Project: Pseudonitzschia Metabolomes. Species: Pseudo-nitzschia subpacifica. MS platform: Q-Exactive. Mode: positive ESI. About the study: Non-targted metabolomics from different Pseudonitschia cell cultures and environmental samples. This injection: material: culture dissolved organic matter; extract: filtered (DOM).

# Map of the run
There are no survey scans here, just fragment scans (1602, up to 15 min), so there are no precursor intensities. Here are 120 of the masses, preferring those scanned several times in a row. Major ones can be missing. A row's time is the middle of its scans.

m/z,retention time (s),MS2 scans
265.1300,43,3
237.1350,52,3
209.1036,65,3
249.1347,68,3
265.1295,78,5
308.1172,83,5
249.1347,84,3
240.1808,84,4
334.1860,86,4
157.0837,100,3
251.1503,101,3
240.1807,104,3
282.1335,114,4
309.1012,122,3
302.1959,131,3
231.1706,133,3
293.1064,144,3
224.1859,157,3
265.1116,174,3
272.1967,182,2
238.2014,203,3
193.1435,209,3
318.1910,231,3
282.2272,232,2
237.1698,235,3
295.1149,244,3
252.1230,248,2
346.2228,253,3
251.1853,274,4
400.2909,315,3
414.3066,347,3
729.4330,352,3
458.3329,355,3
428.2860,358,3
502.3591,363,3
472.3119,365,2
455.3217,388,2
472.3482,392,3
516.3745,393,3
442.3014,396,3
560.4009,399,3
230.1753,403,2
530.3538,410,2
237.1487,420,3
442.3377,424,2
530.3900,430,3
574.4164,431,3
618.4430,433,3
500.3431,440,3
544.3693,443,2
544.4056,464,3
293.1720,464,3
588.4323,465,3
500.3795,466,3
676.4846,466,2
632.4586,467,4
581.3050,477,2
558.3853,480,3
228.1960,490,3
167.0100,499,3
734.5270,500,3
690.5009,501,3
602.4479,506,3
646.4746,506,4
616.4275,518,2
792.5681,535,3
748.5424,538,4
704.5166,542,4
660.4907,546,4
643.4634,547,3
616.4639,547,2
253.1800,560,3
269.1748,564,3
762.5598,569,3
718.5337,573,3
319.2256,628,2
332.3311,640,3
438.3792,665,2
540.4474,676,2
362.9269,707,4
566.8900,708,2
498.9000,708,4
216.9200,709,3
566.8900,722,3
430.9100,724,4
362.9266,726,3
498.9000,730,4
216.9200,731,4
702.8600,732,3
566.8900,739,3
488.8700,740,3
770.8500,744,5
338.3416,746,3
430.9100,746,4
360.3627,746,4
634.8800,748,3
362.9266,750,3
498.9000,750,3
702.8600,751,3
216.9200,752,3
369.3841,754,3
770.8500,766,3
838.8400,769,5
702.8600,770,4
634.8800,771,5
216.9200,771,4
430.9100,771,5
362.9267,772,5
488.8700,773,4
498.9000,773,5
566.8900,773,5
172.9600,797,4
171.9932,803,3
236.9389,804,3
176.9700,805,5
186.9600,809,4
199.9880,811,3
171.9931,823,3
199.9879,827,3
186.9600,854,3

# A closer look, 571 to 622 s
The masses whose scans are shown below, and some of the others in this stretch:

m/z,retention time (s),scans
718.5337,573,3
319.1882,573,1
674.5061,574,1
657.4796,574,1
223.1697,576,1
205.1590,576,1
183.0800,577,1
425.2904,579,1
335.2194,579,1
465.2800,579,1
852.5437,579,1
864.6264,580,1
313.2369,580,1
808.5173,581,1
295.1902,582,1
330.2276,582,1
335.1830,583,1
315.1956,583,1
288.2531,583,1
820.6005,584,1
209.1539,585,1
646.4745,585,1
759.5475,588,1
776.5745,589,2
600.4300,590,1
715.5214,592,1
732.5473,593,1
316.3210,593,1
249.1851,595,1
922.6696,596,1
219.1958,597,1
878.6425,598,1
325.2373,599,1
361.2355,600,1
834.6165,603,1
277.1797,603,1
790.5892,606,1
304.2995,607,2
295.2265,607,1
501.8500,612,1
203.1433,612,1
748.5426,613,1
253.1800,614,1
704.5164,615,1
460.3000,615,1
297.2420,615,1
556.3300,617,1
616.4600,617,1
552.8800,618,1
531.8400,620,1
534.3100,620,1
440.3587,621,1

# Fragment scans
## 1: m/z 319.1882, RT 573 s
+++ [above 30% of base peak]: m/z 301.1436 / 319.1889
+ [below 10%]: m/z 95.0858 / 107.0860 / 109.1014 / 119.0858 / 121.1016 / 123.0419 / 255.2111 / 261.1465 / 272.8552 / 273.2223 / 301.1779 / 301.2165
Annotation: C17H28NaO4+; most likely C17H28O4 as [M+Na]+. No structure assigned.

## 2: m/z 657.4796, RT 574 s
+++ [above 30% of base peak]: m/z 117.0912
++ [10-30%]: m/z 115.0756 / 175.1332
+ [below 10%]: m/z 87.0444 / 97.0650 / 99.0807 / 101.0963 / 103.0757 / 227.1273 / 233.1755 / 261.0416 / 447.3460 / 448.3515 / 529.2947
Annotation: [M+H]+ of C33H68O12, probably PPG (11), CC(O)COC(C)COC(C)COC(C)COC(C)COC(C)COC(C)COC(C)COC(C)COC(C)COC(C)CO. Confidence 0.88. Class: Organooxygen compounds.
Fragment ions:
  99.0807 C6H11O+
  115.0756 C6H11O2+
  117.0912 C6H13O2+
  175.1332 C9H19O3+
  227.1273 C12H19O4+
  233.1755 C12H25O4+
Chance of each structure for C33H68O12 [M+H]+:
  PPG (11), CC(O)COC(C)COC(C)COC(C)COC(C)COC(C)COC(C)COC(C)COC(C)COC(C)COC(C)CO, p=88%
  other, p=12%

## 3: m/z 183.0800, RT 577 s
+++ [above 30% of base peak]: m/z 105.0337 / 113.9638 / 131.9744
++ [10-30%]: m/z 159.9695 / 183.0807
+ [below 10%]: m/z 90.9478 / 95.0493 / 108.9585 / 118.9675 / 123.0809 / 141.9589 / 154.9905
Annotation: [M+H]+ of C13H10O, probably Benzophenone, O=C(c1ccccc1)c1ccccc1.

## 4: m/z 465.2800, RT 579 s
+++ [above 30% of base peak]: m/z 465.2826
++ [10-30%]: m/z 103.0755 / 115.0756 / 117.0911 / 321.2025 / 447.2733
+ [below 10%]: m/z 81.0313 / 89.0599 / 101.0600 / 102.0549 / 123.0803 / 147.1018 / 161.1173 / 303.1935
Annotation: By mass alone: 161.1173 C8H17O3+, 147.1018 C7H15O3+, 123.0803 C8H11O+, 117.0911 C6H13O2+, 115.0756 C6H11O2+, 103.0755 C5H11O2+, 102.0549 C4H8NO2+, 101.0600 C5H9O2+, 89.0599 C4H9O2+. Often a marker: 89.0599 (polyethylene glycol unit); isomers are possible. Formula: undetermined. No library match.

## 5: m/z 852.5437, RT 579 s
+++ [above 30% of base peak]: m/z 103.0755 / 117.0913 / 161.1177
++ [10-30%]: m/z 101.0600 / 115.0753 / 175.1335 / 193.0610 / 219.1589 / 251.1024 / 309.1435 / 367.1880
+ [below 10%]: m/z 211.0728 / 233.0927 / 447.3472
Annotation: By mass alone: 161.1177 C8H17O3+, 117.0913 C6H13O2+, 115.0753 C6H11O2+, 103.0755 C5H11O2+, 101.0600 C5H9O2+. Formula: undetermined. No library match.

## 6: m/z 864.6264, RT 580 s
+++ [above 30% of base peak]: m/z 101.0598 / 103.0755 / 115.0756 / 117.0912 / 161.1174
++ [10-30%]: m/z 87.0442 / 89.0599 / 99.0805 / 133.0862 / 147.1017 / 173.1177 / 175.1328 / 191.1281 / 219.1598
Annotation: C42H90NO16+; most likely C42H86O16 as [M+NH4]+. No structure assigned. Confidence 0.79.
Fragment ions:
  87.0442 C4H7O2+
  89.0599 C4H9O2+
  99.0805 C6H11O+
  101.0598 C5H9O2+
  103.0755 C5H11O2+
  115.0756 C6H11O2+
  117.0912 C6H13O2+
  133.0862 C6H13O3+
  147.1017 C7H15O3+
  161.1174 C8H17O3+
  173.1177 C9H17O3+
  175.1328 C9H19O3+
  191.1281 C9H19O4+
  219.1598 C11H23O4+

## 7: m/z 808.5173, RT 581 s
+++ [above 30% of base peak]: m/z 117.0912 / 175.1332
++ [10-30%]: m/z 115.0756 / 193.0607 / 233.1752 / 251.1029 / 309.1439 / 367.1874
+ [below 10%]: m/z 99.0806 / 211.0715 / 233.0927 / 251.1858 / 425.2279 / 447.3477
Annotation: By mass alone: 117.0912 C6H13O2+, 115.0756 C6H11O2+. Formula: undetermined. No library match.

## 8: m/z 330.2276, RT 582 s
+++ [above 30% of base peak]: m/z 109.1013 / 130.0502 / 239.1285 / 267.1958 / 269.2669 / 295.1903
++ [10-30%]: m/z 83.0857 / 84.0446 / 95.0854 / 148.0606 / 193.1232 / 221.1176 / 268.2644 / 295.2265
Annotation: Best ion formula, uncertain: C17H32NO5+.

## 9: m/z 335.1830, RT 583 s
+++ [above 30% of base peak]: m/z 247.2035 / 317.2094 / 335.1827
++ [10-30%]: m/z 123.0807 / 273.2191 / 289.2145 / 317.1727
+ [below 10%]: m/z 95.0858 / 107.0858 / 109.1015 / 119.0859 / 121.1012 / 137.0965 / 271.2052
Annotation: C17H28NaO5+; most likely C17H28O5 as [M+Na]+. No structure assigned. Confidence 0.82.
Fragment ions:
  95.0858 C7H11+
  107.0858 C8H11+
  109.1015 C8H13+
  119.0859 C9H11+
  121.1012 C9H13+
  123.0807 C8H11O+
  137.0965 C9H13O+
  247.2035 C15H28NaO+
  317.1727 C17H26NaO4+
  335.1827 C17H28NaO5+ (precursor)

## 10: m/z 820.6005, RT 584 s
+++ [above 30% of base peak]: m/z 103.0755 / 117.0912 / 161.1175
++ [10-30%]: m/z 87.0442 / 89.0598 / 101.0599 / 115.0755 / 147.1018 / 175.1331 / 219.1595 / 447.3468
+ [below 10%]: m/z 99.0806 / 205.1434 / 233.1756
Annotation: Best ion formula, uncertain: C40H86NO15+. Confidence 0.53.
Fragment ions:
  87.0442 C4H7O2+
  89.0598 C4H9O2+
  99.0806 C6H11O+
  101.0599 C5H9O2+
  103.0755 C5H11O2+
  115.0755 C6H11O2+
  117.0912 C6H13O2+
  147.1018 C7H15O3+
  161.1175 C8H17O3+
  175.1331 C9H19O3+
  205.1434 C10H21O4+
  219.1595 C11H23O4+
  233.1756 C12H25O4+
  447.3468 C28H47O4+
Chance of each structure for C40H82O15 [M+NH4]+:
  CC(CO)OCC(C)OCC(C)OCC(C)OCC(C)OCC(C)OCC(C)OCC(C)OCC(C)OCC(C)OCC(C)OCC(C)OCCOCCO (in silico), p=10%
  other, p=90%

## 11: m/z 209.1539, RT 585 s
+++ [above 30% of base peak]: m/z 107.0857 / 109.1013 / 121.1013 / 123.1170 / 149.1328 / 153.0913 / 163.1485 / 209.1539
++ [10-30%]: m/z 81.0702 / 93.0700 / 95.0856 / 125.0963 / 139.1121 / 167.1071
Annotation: Ion formula C13H21O2+; adduct and structure open. Confidence 1.00.
Fragment ions:
  81.0702 C6H9+
  93.0700 C7H9+
  95.0856 C7H11+
  107.0857 C8H11+
  109.1013 C8H13+
  121.1013 C9H13+
  123.1170 C9H15+
  125.0963 C8H13O+
  139.1121 C9H15O+
  149.1328 C11H17+
  153.0913 C9H13O2+
  163.1485 C12H19+
  167.1071 C10H15O2+
  209.1539 C13H21O2+ (precursor)

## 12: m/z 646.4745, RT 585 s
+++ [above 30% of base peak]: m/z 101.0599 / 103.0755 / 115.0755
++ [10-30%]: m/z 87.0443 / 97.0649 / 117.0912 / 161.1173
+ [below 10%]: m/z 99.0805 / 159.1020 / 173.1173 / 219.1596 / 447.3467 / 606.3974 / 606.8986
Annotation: C31H68NO12+; most likely C31H64O12 as [M+NH4]+. No structure assigned. Confidence 0.77.
Fragment ions:
  87.0443 C4H7O2+
  97.0649 C6H9O+
  99.0805 C6H11O+
  101.0599 C5H9O2+
  103.0755 C5H11O2+
  115.0755 C6H11O2+
  117.0912 C6H13O2+
  159.1020 C8H15O3+
  161.1173 C8H17O3+
  173.1173 C9H17O3+
  219.1596 C11H23O4+

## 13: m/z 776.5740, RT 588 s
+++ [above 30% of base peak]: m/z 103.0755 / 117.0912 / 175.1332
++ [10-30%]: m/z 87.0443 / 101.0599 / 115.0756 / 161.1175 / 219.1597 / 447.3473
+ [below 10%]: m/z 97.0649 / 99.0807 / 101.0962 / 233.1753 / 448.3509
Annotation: C38H82NO14+; most likely C38H78O14 as [M+NH4]+. No structure assigned. Confidence 0.78.
Fragment ions:
  87.0443 C4H7O2+
  99.0807 C6H11O+
  101.0599 C5H9O2+
  101.0962 C6H13O+
  103.0755 C5H11O2+
  115.0756 C6H11O2+
  117.0912 C6H13O2+
  161.1175 C8H17O3+
  175.1332 C9H19O3+
  219.1597 C11H23O4+
  233.1753 C12H25O4+
Chance of each structure for C38H78O14 [M+NH4]+:
  CCOCC(O)COC(C)COC(C)COC(C)COC(C)COC(C)COC(C)COC(C)COC(C)COC(C)COC(C)COC(C)CO, p=13%
  CC(O)COC(C)COC(C)COC(C)COC(C)COC(C)COC(C)COC(C)COC(C)COC(C)COC(C)COC(C)COCCO (in silico), p=8%
  CC(CO)OCC(C)OCC(C)OCC(C)OCC(C)OCC(C)OCC(C)OCC(C)OCC(C)OCC(C)OCC(C)OCC(C)OCCO (in silico), p=6%
  other, p=73%

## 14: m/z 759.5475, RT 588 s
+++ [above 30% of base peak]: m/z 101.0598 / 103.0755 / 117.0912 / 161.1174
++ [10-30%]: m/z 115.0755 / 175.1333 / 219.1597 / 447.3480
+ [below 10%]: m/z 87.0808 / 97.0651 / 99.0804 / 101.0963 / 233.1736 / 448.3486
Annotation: Elutes with scan 13, and the two masses fit one molecule, C38H78O14, as [M+NH4]+ there and [M+H]+ here. The ion is then C38H79O14+.
Fragment ions:
  87.0808 C5H11O+
  97.0651 C6H9O+
  99.0804 C6H11O+
  101.0598 C5H9O2+
  101.0963 C6H13O+
  103.0755 C5H11O2+
  115.0755 C6H11O2+
  117.0912 C6H13O2+
  161.1174 C8H17O3+
  175.1333 C9H19O3+
  219.1597 C11H23O4+

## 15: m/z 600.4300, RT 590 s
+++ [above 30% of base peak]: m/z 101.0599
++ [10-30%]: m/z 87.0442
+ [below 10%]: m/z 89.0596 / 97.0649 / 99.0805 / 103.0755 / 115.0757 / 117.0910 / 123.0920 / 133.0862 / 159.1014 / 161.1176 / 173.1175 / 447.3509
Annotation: Best ion formula, uncertain: C29H62NO11+. Confidence 0.68.
Fragment ions:
  87.0442 C4H7O2+
  89.0596 C4H9O2+
  101.0599 C5H9O2+
  115.0757 C6H11O2+
  117.0910 C6H13O2+
Chance of each structure for C29H58O11 [M+NH4]+:
  CC(=O)OCC(C)OCC(C)OCC(C)OCC(C)OCC(C)OCC(C)OCC(C)OCC(C)OCC(C)O (in silico), p=9%
  CCC(=O)OCCOCC(C)OCC(C)OCC(C)OCC(C)OCC(C)OCC(C)OCC(C)OCC(C)O (in silico), p=4%
  other, p=87%

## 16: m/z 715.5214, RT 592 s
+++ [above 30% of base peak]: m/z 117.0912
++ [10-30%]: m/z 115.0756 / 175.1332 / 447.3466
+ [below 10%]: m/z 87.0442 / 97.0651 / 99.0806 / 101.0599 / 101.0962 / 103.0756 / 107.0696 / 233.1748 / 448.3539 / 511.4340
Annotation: Tentatively PPG (12), CC(O)COC(C)COC(C)COC(C)COC(C)COC(C)COC(C)COC(C)COC(C)COC(C)COC(C)COC(C)CO (C36H74O13, [M+H]+). Confidence 0.69. Class: Organooxygen compounds.
Fragment ions:
  87.0442 C4H7O2+
  97.0651 C6H9O+
  99.0806 C6H11O+
  115.0756 C6H11O2+
  117.0912 C6H13O2+
  175.1332 C9H19O3+
  233.1748 C12H25O4+
Chance of each structure for C36H74O13 [M+H]+:
  PPG (12), CC(O)COC(C)COC(C)COC(C)COC(C)COC(C)COC(C)COC(C)COC(C)COC(C)COC(C)COC(C)CO, p=69%
  other, p=31%

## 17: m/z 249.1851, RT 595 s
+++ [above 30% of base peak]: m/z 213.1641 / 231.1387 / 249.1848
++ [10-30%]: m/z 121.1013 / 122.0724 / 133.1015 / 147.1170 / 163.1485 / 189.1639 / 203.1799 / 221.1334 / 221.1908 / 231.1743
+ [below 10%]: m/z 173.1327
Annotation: C16H25O2+; most likely C16H24O2 as [M+H]+. No structure assigned. Confidence 0.74.
Fragment ions:
  121.1013 C9H13+
  122.0724 C8H10O+•
  133.1015 C10H13+
  147.1170 C11H15+
  163.1485 C12H19+
  173.1327 C13H17+
  189.1639 C14H21+
  203.1799 C15H23+
  213.1641 C16H21+
  221.1908 C15H25O+
  231.1743 C16H23O+
  249.1848 C16H25O2+ (precursor)

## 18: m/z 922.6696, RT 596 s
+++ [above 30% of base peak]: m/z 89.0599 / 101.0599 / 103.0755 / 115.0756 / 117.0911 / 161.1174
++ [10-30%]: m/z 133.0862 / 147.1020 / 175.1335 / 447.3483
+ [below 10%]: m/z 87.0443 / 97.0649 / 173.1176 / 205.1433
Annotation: By mass alone: 173.1176 C9H17O3+, 161.1174 C8H17O3+, 147.1020 C7H15O3+, 133.0862 C6H13O3+, 117.0911 C6H13O2+, 115.0756 C6H11O2+, 103.0755 C5H11O2+, 101.0599 C5H9O2+, 97.0649 C6H9O+, 89.0599 C4H9O2+, 87.0443 C4H7O2+. Often a marker: 133.0862 (polyethylene glycol unit), 89.0599 (polyethylene glycol unit); isomers are possible. Formula: undetermined. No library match.

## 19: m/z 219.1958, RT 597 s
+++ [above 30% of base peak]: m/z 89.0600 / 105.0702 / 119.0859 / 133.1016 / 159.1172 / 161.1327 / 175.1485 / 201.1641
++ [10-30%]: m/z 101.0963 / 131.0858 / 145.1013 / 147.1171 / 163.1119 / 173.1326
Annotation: C12H27O3+; most likely C12H26O3 as [M+H]+. No structure assigned.

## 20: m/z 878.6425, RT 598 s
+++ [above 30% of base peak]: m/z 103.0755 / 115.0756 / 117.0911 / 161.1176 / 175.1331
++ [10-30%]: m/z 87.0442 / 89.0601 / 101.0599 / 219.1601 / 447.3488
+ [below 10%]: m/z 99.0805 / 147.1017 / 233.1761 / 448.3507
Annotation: By mass alone: 161.1176 C8H17O3+, 147.1017 C7H15O3+, 117.0911 C6H13O2+, 115.0756 C6H11O2+, 103.0755 C5H11O2+, 101.0599 C5H9O2+, 99.0805 C6H11O+, 89.0601 C4H9O2+, 87.0442 C4H7O2+. Formula: undetermined. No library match.

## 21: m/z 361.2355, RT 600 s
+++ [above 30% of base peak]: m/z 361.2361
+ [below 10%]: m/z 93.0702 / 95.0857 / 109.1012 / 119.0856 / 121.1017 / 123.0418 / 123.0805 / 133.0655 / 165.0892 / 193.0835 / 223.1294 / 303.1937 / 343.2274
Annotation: Best ion formula, uncertain: C20H34NaO4+. Confidence 0.81.
Fragment ions:
  93.0702 C7H9+
  95.0857 C7H11+
  109.1012 C8H13+
  119.0856 C9H11+
  121.1017 C9H13+
  123.0418 C5H8NaO2+
  123.0805 C8H11O+
  133.0655 C9H9O+
  165.0892 C8H14NaO2+
  193.0835 C9H14NaO3+
  303.1937 C17H28NaO3+
  361.2361 C20H34NaO4+ (precursor)

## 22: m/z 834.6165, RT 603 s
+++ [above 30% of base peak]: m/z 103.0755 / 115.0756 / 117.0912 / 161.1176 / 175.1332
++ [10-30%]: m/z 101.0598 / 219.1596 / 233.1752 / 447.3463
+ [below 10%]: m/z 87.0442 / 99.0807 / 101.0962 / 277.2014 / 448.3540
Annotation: Best ion formula, uncertain: C41H88NO15+. Confidence 0.54.
Fragment ions:
  87.0442 C4H7O2+
  99.0807 C6H11O+
  101.0598 C5H9O2+
  101.0962 C6H13O+
  103.0755 C5H11O2+
  115.0756 C6H11O2+
  117.0912 C6H13O2+
  161.1176 C8H17O3+
  175.1332 C9H19O3+
  219.1596 C11H23O4+
  233.1752 C12H25O4+
  447.3463 C28H47O4+
Chance of each structure for C41H84O15 [M+NH4]+:
  CCOCC(O)COC(C)COC(C)COC(C)COC(C)COC(C)COC(C)COC(C)COC(C)COC(C)COC(C)COC(C)COC(C)CO, p=9%
  CC(O)COC(C)COC(C)COC(C)COC(C)COC(C)COC(C)COC(C)COC(C)COC(C)COC(C)COC(C)COC(C)COCCO (in silico), p=9%
  other, p=82%

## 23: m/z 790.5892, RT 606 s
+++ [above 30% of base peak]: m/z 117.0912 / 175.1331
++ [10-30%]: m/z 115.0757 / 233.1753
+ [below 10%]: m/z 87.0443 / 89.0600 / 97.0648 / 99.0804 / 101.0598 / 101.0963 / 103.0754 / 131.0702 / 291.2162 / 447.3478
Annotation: [M+NH4]+ of C39H80O14, probably CC(O)COC(C)COC(C)COC(C)COC(C)COC(C)COC(C)COC(C)COC(C)COC(C)COC(C)COC(C)COC(C)CO. Confidence 0.76. Class: Organooxygen compounds.
Fragment ions:
  99.0804 C6H11O+
  101.0963 C6H13O+
  115.0757 C6H11O2+
  117.0912 C6H13O2+
  175.1331 C9H19O3+
  233.1753 C12H25O4+
Chance of each structure for C39H80O14 [M+NH4]+:
  CC(O)COC(C)COC(C)COC(C)COC(C)COC(C)COC(C)COC(C)COC(C)COC(C)COC(C)COC(C)COC(C)CO, p=76%
  other, p=24%

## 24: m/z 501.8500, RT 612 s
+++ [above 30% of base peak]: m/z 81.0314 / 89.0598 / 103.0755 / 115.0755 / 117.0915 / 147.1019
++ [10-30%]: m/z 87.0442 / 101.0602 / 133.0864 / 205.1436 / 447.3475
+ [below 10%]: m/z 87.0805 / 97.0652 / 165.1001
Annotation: By mass alone: 147.1019 C7H15O3+, 133.0864 C6H13O3+, 117.0915 C6H13O2+, 115.0755 C6H11O2+, 103.0755 C5H11O2+, 101.0602 C5H9O2+, 97.0652 C6H9O+, 89.0598 C4H9O2+, 87.0805 C5H11O+, 87.0442 C4H7O2+. Often a marker: 89.0598 (polyethylene glycol unit); isomers are possible. Formula: undetermined. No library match.

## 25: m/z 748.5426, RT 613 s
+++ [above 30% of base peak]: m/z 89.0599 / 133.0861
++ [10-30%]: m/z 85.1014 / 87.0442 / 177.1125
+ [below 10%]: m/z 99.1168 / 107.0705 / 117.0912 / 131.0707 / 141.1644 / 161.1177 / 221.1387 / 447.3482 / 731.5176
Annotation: [M+NH4]+ of C36H74O14; a weak lead is CCCCCCCCCCOCCOCCOCCOCCOCCOCCOCCOCCOCCOCCOCCOCCOCCO or something close to it. Confidence 0.59. Class: Organooxygen compounds.
Fragment ions:
  85.1014 C6H13+
  87.0442 C4H7O2+
  89.0599 C4H9O2+
  117.0912 C6H13O2+
  131.0707 C6H11O3+
  133.0861 C6H13O3+
  141.1644 C10H21+
  177.1125 C8H17O4+

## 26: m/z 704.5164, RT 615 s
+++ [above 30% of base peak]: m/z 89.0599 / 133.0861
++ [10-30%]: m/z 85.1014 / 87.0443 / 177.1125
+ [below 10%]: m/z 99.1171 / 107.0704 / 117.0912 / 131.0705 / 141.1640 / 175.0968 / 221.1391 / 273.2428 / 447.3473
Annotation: [M+NH4]+ of C34H70O13; a weak lead is CCCCCCCCCCOCCOCCOCCOCCOCCOCCOCCOCCOCCOCCOCCOCCO or something close to it. Confidence 0.54. Class: Organooxygen compounds.
Fragment ions:
  85.1014 C6H13+
  87.0443 C4H7O2+
  89.0599 C4H9O2+
  117.0912 C6H13O2+
  131.0705 C6H11O3+
  133.0861 C6H13O3+
  177.1125 C8H17O4+

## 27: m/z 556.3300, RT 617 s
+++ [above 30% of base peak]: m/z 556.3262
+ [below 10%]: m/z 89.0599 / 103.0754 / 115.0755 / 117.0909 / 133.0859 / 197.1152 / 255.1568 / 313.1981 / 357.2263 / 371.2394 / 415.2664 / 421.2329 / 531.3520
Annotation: By mass alone: 133.0859 C6H13O3+, 117.0909 C6H13O2+, 115.0755 C6H11O2+, 103.0754 C5H11O2+, 89.0599 C4H9O2+. Often a marker: 133.0859 (polyethylene glycol unit), 89.0599 (polyethylene glycol unit); isomers are possible. Formula: undetermined. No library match.

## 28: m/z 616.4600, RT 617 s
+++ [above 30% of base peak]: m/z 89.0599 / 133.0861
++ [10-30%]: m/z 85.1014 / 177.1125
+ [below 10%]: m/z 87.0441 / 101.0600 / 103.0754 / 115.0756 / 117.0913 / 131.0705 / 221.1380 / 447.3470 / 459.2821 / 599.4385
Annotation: [M+NH4]+ of C30H62O11; a weak lead is CCCCCCCCCCOCCOCCOCCOCCOCCOCCOCCOCCOCCOCCO or something close to it. Confidence 0.60. Class: Organooxygen compounds.
Fragment ions:
  85.1014 C6H13+
  87.0441 C4H7O2+
  89.0599 C4H9O2+
  103.0754 C5H11O2+
  115.0756 C6H11O2+
  117.0913 C6H13O2+
  131.0705 C6H11O3+
  133.0861 C6H13O3+
  177.1125 C8H17O4+
  459.2821 C20H43O11+

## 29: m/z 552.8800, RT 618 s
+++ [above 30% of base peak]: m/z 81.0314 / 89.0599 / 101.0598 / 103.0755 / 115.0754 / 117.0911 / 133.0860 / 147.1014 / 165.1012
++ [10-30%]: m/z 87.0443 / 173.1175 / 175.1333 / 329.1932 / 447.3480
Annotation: By mass alone: 173.1175 C9H17O3+, 147.1014 C7H15O3+, 133.0860 C6H13O3+, 117.0911 C6H13O2+, 115.0754 C6H11O2+, 103.0755 C5H11O2+, 101.0598 C5H9O2+, 89.0599 C4H9O2+, 87.0443 C4H7O2+. Often a marker: 133.0860 (polyethylene glycol unit), 89.0599 (polyethylene glycol unit); isomers are possible. Formula: undetermined. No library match.

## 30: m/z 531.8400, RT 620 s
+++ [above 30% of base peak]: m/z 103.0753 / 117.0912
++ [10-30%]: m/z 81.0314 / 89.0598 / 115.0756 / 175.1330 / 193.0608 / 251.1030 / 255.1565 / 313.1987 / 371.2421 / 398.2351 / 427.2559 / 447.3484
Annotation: By mass alone: 117.0912 C6H13O2+, 115.0756 C6H11O2+, 103.0753 C5H11O2+, 89.0598 C4H9O2+. Often a marker: 89.0598 (polyethylene glycol unit); isomers are possible. Formula: undetermined. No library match.

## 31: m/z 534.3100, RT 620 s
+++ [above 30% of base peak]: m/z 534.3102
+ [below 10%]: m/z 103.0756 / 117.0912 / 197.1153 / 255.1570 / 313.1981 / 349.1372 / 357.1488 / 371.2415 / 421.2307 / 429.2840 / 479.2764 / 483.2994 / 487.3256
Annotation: By mass alone: 117.0912 C6H13O2+, 103.0756 C5H11O2+. Formula: undetermined. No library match.

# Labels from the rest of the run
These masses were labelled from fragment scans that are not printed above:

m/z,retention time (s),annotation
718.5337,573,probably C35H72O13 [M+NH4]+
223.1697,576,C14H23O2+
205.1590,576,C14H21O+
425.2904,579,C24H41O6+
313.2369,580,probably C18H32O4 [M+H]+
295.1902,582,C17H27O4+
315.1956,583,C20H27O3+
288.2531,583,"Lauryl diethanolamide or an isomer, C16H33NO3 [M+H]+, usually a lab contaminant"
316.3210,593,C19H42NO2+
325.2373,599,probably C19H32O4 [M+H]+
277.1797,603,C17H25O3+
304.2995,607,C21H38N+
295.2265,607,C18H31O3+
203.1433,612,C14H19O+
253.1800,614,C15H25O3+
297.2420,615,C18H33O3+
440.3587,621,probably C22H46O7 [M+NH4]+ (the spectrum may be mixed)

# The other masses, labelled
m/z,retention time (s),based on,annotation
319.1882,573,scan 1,probably C17H28O4 [M+Na]+
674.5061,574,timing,"probably [M+NH4]+ of the molecule that gives 657.4796 (likely PPG (11)), usually a lab contaminant"
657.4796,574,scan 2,"likely PPG (11), C33H68O12 [M+H]+, usually a lab contaminant"
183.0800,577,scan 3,"likely Benzophenone, C13H10O [M+H]+, usually a lab contaminant"
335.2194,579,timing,probably [M+Na]+ of the molecule that gives 313.2369 (C18H32O4)
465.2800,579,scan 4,no label
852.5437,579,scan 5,no label
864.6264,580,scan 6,probably C42H86O16 [M+NH4]+
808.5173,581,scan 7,no label
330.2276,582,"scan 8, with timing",probably [M+NH4]+ of the molecule that gives 335.1830 (C17H28O5)
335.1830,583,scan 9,probably C17H28O5 [M+Na]+
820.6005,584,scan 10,tentatively C40H86NO15+
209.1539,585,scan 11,C13H21O2+
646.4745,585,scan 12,probably C31H64O12 [M+NH4]+
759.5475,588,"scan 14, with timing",probably [M+H]+ of the molecule that gives 776.5745 (C38H78O14)
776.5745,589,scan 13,probably C38H78O14 [M+NH4]+
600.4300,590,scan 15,tentatively C29H62NO11+
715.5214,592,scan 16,"tentatively PPG (12), C36H74O13 [M+H]+, usually a lab contaminant"
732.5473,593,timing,"probably [M+NH4]+ of the molecule that gives 715.5214 (tentatively PPG (12)), usually a lab contaminant"
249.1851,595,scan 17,probably C16H24O2 [M+H]+
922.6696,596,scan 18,no label
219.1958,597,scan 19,probably C12H26O3 [M+H]+
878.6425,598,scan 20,no label
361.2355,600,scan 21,tentatively C20H34NaO4+
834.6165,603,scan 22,tentatively C41H88NO15+
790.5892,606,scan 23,"likely CC(O)COC(C)COC(C)COC(C)COC(C)COC(C)COC(C)COC(C)COC(C)COC(C)COC(C)COC(C)COC(C)CO, C39H80O14 [M+NH4]+, usually a lab contaminant"
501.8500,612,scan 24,no label
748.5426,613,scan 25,"tentatively CCCCCCCCCCOCCOCCOCCOCCOCCOCCOCCOCCOCCOCCOCCOCCOCCO or an isomer, C36H74O14 [M+NH4]+, usually a lab contaminant"
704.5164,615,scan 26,"tentatively CCCCCCCCCCOCCOCCOCCOCCOCCOCCOCCOCCOCCOCCOCCOCCO or an isomer, C34H70O13 [M+NH4]+, usually a lab contaminant"
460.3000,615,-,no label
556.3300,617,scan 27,no label
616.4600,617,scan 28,"tentatively CCCCCCCCCCOCCOCCOCCOCCOCCOCCOCCOCCOCCOCCO or an isomer, C30H62O11 [M+NH4]+, usually a lab contaminant"
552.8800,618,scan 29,no label
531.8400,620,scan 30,no label
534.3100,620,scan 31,no label

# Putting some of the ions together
- At 574 s, 2 masses probably come from one molecule, likely PPG (11) (C33H68O12), usually a lab contaminant: 657.4796 [M+H]+ and 674.5061 [M+NH4]+.
- At 580 s, 2 masses probably come from one molecule, C18H32O4: 313.2369 [M+H]+ and 335.2194 [M+Na]+.
- At 583 s, 2 masses probably come from one molecule, C17H28O5: 335.1830 [M+Na]+ and 330.2276 [M+NH4]+.
- At 589 s, 2 masses probably come from one molecule, C38H78O14: 776.5745 [M+NH4]+ and 759.5475 [M+H]+.
- At 592 s, 2 masses probably come from one molecule, tentatively PPG (12) (C36H74O13), usually a lab contaminant: 715.5214 [M+H]+ and 732.5473 [M+NH4]+.